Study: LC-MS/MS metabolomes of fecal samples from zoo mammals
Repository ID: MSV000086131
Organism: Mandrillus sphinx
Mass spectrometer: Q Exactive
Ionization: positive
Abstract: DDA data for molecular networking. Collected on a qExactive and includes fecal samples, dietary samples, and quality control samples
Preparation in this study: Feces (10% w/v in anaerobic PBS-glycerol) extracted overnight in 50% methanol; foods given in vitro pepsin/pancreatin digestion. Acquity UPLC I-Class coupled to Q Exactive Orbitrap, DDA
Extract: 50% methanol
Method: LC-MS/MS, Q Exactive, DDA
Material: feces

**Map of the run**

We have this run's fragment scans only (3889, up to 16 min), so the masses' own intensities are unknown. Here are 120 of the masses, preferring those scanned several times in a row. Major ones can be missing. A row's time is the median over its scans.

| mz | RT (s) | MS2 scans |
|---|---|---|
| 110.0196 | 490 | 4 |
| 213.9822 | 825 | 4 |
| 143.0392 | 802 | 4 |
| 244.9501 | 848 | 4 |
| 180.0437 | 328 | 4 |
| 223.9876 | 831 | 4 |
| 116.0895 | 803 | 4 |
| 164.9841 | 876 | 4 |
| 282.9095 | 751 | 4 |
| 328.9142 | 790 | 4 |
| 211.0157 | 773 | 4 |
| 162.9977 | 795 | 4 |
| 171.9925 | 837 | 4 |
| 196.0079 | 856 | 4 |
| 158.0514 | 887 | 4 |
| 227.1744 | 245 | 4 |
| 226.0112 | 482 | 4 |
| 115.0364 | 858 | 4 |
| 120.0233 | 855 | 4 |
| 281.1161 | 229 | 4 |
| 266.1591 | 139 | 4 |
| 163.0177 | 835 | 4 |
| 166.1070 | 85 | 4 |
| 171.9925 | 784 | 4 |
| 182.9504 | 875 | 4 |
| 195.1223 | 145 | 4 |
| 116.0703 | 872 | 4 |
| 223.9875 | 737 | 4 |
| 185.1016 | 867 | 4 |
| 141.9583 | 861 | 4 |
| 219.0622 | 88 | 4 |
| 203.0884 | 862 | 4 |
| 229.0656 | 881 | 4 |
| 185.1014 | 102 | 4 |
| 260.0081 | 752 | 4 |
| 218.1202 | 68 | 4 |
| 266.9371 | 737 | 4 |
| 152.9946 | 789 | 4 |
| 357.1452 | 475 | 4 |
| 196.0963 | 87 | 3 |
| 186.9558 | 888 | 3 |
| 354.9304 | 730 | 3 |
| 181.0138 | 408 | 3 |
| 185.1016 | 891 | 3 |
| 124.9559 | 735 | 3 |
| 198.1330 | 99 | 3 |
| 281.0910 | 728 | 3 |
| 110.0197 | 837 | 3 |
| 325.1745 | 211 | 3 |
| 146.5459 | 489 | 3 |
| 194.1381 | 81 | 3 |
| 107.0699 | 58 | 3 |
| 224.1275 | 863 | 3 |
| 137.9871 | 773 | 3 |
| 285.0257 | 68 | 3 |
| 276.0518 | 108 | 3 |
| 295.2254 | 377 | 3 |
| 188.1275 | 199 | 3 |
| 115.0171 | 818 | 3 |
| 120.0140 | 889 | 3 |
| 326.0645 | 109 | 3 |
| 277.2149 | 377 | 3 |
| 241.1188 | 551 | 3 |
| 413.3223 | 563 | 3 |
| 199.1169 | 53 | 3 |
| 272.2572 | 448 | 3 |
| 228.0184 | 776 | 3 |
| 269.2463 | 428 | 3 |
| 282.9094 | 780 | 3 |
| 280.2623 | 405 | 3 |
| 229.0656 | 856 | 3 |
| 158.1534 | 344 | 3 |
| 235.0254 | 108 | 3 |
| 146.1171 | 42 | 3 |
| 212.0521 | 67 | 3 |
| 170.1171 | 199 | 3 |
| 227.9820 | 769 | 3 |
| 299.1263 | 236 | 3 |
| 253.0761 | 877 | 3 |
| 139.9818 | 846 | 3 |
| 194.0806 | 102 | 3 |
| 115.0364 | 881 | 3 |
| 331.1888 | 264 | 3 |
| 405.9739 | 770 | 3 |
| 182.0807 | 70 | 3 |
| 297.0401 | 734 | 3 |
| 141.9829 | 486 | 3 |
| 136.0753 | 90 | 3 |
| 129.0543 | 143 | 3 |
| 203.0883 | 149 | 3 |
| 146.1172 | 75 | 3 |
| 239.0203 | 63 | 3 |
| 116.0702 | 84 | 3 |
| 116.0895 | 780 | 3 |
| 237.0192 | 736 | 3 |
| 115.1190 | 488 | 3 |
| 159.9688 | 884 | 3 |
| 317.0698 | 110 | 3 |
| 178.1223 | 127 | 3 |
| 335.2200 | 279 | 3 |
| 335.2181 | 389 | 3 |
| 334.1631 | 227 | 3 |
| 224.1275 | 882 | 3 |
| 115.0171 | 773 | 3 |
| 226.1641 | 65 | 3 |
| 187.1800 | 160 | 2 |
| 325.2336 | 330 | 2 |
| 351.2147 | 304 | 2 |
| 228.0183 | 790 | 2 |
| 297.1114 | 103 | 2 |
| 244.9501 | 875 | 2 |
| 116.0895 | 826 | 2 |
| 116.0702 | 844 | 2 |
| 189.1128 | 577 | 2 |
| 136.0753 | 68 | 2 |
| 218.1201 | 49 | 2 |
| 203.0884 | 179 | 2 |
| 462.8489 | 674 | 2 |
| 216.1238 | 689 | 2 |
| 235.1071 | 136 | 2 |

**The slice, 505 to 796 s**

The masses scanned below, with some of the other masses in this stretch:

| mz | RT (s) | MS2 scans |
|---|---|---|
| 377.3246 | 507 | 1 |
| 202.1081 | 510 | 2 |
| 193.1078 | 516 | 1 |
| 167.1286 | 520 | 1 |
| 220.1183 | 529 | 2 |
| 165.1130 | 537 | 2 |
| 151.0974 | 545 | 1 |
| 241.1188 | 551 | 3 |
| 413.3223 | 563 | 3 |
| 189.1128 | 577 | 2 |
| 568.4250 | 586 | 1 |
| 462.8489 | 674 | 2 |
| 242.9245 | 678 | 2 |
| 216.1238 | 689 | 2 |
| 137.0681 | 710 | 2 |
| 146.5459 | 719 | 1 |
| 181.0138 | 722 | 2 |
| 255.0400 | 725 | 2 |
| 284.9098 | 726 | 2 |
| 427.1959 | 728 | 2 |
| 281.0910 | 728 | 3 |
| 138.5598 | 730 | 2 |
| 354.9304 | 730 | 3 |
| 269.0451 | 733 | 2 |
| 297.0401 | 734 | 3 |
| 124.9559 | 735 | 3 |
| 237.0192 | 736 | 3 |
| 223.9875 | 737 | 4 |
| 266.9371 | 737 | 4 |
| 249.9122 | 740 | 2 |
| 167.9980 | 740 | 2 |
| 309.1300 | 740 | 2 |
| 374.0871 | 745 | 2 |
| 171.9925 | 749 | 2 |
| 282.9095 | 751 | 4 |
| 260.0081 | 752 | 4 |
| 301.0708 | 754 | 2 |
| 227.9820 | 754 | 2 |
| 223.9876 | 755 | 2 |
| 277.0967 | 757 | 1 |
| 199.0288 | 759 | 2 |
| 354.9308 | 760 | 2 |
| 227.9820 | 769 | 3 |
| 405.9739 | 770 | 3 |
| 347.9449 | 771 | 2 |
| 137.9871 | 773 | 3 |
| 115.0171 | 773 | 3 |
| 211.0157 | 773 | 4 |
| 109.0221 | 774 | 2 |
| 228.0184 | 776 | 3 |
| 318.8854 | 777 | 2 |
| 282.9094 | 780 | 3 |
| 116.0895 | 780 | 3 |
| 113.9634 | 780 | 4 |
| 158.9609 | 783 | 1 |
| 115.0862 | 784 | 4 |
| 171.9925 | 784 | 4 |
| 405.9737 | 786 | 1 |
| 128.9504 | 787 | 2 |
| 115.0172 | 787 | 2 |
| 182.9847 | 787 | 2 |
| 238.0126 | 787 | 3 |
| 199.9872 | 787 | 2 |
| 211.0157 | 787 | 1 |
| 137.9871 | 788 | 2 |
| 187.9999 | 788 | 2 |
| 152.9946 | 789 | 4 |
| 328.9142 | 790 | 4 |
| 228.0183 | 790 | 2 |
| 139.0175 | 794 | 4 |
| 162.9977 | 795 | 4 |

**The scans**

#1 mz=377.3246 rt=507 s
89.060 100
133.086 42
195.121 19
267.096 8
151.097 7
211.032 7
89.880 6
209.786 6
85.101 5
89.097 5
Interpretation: C21H45O5+; most likely C21H44O5 as [M+H]+. No structure assigned. Confidence 0.94. Class: Organooxygen compounds.
Possible structures for C21H44O5 [M+H]+ (probability):
46% 2-[2-[2-(2-tridecoxyethoxy)ethoxy]ethoxy]ethanol, CCCCCCCCCCCCCOCCOCCOCCOCCO
3% 2-[2-[2-[2-(11-methyldodecoxy)ethoxy]ethoxy]ethoxy]ethanol, CC(C)CCCCCCCCCCOCCOCCOCCOCCO
51% not listed
Assigned peaks:
151.097 C6H15O4+
89.097 C5H13O+
85.101 C6H13+

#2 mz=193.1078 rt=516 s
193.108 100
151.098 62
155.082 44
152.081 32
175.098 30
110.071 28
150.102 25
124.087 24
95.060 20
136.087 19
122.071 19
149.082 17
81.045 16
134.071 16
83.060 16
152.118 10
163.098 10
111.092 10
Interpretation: Ion formula C9H13N4O+; adduct and structure open. Confidence 0.92.
Assigned peaks:
193.108 C9H13N4O+ (precursor)
175.098 C9H11N4+ (H2O lost)
163.098 C8H11N4+ (CH2O lost)
152.081 C7H10N3O+ (C2H3N lost)
151.098 C7H11N4+ (C2H2O lost)
150.102 C8H12N3+ (HNCO lost)
149.082 C7H9N4+ (C2H4O lost)
136.087 C7H10N3+ (C2H3NO lost)
134.071 C7H8N3+ (C2H5NO lost)
124.087 C6H10N3+ (C3H3NO lost)
122.071 C6H8N3+ (C3H5NO lost)
111.092 C6H11N2+ (C3H2N2O lost)
110.071 C5H8N3+ (C4H5NO lost)
95.060 C5H7N2+ (C4H6N2O lost)
83.060 C4H7N2+ (C5H6N2O lost)
81.045 C4H5N2+ (C5H8N2O lost)

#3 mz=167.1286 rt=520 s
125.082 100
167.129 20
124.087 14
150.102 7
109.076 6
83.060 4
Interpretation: Ion formula C8H15N4+; adduct and structure open. Confidence 1.00.
Assigned peaks:
167.129 C8H15N4+ (precursor)
150.102 C8H12N3+ (NH3 lost)
125.082 C5H9N4+ (C3H6 lost)
124.087 C6H10N3+ (C2H5N lost)
109.076 C6H9N2+ (C2H6N2 lost)
83.060 C4H7N2+ (C4H8N2 lost)

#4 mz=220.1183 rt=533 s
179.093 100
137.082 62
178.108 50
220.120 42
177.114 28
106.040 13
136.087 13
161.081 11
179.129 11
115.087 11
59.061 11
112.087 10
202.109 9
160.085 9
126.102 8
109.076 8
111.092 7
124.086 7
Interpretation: Tentative composition C10H14N5O+. Confidence 0.64.
Assigned peaks:
220.120 C10H14N5O+ (precursor)
202.109 C10H12N5+ (H2O lost)
179.093 C8H11N4O+ (C2H3N lost)
178.108 C8H12N5+ (C2H2O lost)
161.081 C8H9N4+ (C2H5NO lost)
137.082 C6H9N4+ (C4H5NO lost)
136.087 C7H10N3+ (C3H4N2O lost)
126.102 C6H12N3+ (C4H2N2O lost)
124.086 C6H10N3+ (C4H4N2O lost)
115.087 C5H11N2O+ (C5H3N3 lost)
112.087 C5H10N3+ (C5H4N2O lost)
111.092 C6H11N2+ (C4H3N3O lost)
109.076 C6H9N2+ (C4H5N3O lost)
106.040 C5H4N3+ (C5H10N2O lost)
59.061 C2H7N2+ (C8H7N3O lost)

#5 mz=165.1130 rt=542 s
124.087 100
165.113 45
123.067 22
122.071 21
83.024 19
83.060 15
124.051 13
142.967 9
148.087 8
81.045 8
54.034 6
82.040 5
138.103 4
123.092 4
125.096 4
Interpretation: Ion formula C8H13N4+; adduct and structure open. Confidence 1.00.
Assigned peaks:
165.113 C8H13N4+ (precursor)
148.087 C8H10N3+ (NH3 lost)
138.103 C7H12N3+ (HCN lost)
124.087 C6H10N3+ (C2H3N lost)
123.092 C7H11N2+ (CH2N2 lost)
123.067 C5H7N4+ (C3H6 lost)
122.071 C6H8N3+ (C2H5N lost)
83.060 C4H7N2+ (C4H6N2 lost)
82.040 C3H4N3+ (C5H9N lost)
81.045 C4H5N2+ (C4H8N2 lost)
54.034 C3H4N+ (C5H9N3 lost)

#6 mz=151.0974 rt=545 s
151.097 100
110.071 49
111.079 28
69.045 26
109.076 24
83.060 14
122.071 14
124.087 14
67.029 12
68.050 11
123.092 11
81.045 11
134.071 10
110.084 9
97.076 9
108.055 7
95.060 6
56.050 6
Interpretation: Ion formula C7H11N4+; adduct and structure open. Confidence 0.99.
Assigned peaks:
151.097 C7H11N4+ (precursor)
134.071 C7H8N3+ (NH3 lost)
124.087 C6H10N3+ (HCN lost)
122.071 C6H8N3+ (CH3N lost)
110.071 C5H8N3+ (C2H3N lost)
109.076 C6H9N2+ (CH2N2 lost)
108.055 C5H6N3+ (C2H5N lost)
97.076 C5H9N2+ (C2H2N2 lost)
95.060 C5H7N2+ (C2H4N2 lost)
83.060 C4H7N2+ (C3H4N2 lost)
81.045 C4H5N2+ (C3H6N2 lost)
69.045 C3H5N2+ (C4H6N2 lost)
68.050 C4H6N+ (C3H5N3 lost)
67.029 C3H3N2+ (C4H8N2 lost)
56.050 C3H6N+ (C4H5N3 lost)

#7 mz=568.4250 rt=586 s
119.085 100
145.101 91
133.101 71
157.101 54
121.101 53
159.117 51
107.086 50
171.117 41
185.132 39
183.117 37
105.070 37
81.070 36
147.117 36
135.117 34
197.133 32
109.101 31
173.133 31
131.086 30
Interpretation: Candidate ion formulas, none certain: C36H59NO2P+ 0.23. Small ions: 173.133 C13H17+, 171.117 C13H15+, 157.101 C12H13+, 147.117 C11H15+, 145.101 C11H13+, 135.117 C10H15+, 133.101 C10H13+, 131.086 C10H11+, 121.101 C9H13+, 119.085 C9H11+, 109.101 C8H13+, 107.086 C8H11+, 105.070 C8H9+, 81.070 C6H9+.

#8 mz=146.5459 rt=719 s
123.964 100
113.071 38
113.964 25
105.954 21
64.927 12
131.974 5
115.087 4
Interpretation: Likely inorganic or metal-containing ion. Confidence 0.80.

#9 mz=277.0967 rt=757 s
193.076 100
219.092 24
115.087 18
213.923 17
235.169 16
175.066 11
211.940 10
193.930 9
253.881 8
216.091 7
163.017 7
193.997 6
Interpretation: Candidate ion formulas, none certain: C17H13N2O2+ 0.31. Small ions: 115.087 C5H11N2O+.

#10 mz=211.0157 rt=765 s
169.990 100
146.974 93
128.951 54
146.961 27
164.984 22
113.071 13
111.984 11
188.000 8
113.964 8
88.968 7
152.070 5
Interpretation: Likely inorganic or metal-containing ion. Confidence 0.80.

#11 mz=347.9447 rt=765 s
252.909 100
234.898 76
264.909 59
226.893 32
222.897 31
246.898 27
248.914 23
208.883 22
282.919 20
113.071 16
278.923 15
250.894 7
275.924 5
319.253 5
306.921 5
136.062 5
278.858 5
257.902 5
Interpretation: Likely inorganic or metal-containing ion. Confidence 0.80.

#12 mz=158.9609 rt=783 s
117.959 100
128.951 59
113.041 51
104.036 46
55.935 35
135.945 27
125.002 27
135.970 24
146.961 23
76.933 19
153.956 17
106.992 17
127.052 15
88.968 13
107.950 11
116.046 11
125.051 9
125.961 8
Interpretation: Likely inorganic or metal-containing ion. A better scan would help confirm this. Confidence 0.78.

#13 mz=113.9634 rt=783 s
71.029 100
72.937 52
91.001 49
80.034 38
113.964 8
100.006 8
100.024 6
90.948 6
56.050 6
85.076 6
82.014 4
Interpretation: Reads as iron adduct ion (FeC2H4NO+). A better scan would help confirm this. Confidence 0.95.

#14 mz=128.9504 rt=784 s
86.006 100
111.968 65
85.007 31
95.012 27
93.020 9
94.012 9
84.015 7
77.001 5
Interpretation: Likely inorganic or metal-containing ion. A better scan would help confirm this. Confidence 0.78.

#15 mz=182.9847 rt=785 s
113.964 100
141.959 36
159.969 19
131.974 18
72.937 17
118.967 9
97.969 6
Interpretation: Likely inorganic or metal-containing ion. Confidence 0.80.

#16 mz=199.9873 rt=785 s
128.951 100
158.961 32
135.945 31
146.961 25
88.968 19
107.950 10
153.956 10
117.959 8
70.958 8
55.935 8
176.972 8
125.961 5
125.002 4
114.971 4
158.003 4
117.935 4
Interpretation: Likely inorganic or metal-containing ion. Confidence 0.80.

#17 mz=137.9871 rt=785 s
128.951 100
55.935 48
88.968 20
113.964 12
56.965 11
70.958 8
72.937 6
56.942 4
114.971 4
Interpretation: Likely inorganic or metal-containing ion. Confidence 0.80.

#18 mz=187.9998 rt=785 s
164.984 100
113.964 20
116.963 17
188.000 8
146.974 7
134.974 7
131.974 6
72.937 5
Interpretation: Likely inorganic or metal-containing ion. Confidence 0.80.

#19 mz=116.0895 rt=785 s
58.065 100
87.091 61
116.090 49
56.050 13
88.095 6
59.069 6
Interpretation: [M+H]+ of C5H10N2O; best candidate, uncertain: 1,3-Dimethyl-2-imidazolidinone, CN1CCN(C)C1=O. The selected precursor is its M+1 isotope peak. Confidence 0.63.

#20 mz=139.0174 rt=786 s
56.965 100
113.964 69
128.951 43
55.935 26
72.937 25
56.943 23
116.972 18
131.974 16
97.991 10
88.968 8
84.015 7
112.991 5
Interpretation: Likely inorganic or metal-containing ion. Confidence 0.80.

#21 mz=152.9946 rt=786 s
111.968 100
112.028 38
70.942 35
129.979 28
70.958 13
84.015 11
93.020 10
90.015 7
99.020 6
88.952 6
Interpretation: Likely inorganic or metal-containing ion. A better scan would help confirm this. Confidence 0.78.

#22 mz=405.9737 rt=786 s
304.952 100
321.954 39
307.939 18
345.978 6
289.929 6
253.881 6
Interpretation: Likely inorganic or metal-containing ion. Confidence 0.80.

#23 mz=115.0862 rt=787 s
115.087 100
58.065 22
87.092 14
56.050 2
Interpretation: [M+H]+ of C5H10N2O; best candidate, uncertain: 1,3-Dimethyl-2-imidazolidinone, CN1CCN(C)C1=O. Confidence 0.68.
Possible structures for C5H10N2O [M+H]+ (probability):
68% 1,3-Dimethyl-2-imidazolidinone, CN1CCN(C)C1=O
7% 1-methylpiperazin-2-one, CN1CCNCC1=O
25% not listed
Assigned peaks:
115.087 C5H11N2O+ (precursor)
87.092 C4H11N2+ (CO lost)
58.065 C3H8N+ (C2H3NO lost)
56.050 C3H6N+ (C2H5NO lost)

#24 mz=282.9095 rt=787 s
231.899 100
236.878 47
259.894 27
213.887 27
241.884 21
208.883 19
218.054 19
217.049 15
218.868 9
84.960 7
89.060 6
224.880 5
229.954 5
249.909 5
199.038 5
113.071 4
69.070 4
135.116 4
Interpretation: Likely inorganic or metal-containing ion. Confidence 0.80.

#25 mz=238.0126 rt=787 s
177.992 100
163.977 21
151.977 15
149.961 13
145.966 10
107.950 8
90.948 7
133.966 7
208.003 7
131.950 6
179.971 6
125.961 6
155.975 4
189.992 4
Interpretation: Likely inorganic or metal-containing ion. Confidence 0.80.

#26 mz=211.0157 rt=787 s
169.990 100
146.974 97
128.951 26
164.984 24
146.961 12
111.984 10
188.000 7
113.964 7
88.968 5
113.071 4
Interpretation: Likely inorganic or metal-containing ion. Confidence 0.80.

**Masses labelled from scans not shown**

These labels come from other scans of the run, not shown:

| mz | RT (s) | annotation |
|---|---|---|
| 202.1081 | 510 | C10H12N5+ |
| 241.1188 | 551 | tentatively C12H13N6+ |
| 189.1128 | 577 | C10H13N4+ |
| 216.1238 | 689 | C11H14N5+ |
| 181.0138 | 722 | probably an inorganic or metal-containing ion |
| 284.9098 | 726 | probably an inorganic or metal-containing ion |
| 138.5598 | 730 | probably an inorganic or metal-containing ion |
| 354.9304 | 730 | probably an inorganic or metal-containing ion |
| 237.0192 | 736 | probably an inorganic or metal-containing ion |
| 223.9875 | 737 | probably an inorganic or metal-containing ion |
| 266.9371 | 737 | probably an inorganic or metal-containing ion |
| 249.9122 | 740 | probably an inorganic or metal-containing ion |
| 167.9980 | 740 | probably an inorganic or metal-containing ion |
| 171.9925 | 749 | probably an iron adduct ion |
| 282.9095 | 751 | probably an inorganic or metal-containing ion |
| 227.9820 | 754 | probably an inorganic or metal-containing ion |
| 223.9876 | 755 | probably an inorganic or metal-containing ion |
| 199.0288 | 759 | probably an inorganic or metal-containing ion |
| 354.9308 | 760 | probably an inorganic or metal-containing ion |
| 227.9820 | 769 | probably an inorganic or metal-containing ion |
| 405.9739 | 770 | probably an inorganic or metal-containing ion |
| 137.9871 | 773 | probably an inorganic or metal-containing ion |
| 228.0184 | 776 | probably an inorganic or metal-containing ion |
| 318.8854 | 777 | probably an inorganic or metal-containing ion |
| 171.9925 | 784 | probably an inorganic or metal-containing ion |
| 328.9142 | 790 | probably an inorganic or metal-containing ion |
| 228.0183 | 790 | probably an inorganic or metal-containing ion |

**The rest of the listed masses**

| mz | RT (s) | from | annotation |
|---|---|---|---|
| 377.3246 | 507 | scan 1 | probably C21H44O5 [M+H]+ |
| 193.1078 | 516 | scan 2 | C9H13N4O+ |
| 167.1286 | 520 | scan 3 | C8H15N4+ |
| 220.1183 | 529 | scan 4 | tentatively C10H14N5O+ |
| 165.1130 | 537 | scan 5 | C8H13N4+ |
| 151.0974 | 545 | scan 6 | C7H11N4+ |
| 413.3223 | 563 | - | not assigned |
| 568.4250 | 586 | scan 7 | not assigned |
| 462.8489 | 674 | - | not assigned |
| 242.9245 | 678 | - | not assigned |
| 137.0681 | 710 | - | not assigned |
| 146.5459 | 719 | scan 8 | probably an inorganic or metal-containing ion |
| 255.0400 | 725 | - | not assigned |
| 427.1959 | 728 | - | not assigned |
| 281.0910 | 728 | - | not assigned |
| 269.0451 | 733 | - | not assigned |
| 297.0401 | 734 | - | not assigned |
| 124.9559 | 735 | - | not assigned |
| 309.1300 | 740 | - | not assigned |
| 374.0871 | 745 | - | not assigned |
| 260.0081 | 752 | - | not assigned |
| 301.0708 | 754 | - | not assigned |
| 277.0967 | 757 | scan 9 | not assigned |
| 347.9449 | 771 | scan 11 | probably an inorganic or metal-containing ion |
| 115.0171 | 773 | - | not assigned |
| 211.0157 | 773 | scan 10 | probably an inorganic or metal-containing ion |
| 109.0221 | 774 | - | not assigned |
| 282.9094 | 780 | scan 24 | probably an inorganic or metal-containing ion |
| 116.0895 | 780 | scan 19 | perhaps an isotope peak of C5H11N2O+ |
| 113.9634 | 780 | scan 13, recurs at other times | probably an iron adduct ion (perhaps background, or a peak's tail) |
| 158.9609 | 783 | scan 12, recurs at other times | probably an inorganic or metal-containing ion (perhaps background, or a peak's tail) |
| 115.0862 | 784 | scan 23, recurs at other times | tentatively 1,3-Dimethyl-2-imidazolidinone, C5H10N2O [M+H]+ (perhaps background, or a peak's tail) |
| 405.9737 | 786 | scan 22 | probably an inorganic or metal-containing ion |
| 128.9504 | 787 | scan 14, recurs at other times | probably an inorganic or metal-containing ion (perhaps background, or a peak's tail) |
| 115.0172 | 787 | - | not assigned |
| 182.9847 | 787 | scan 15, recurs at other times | probably an inorganic or metal-containing ion (perhaps background, or a peak's tail) |
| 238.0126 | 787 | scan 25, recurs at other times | probably an inorganic or metal-containing ion (perhaps background, or a peak's tail) |
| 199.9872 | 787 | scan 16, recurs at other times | probably an inorganic or metal-containing ion (perhaps background, or a peak's tail) |
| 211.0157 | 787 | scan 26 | probably an inorganic or metal-containing ion |
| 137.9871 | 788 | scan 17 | probably an inorganic or metal-containing ion |
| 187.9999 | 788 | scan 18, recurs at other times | probably an inorganic or metal-containing ion (perhaps background, or a peak's tail) |
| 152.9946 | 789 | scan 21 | probably an inorganic or metal-containing ion |
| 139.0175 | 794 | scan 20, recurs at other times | probably an inorganic or metal-containing ion (perhaps background, or a peak's tail) |
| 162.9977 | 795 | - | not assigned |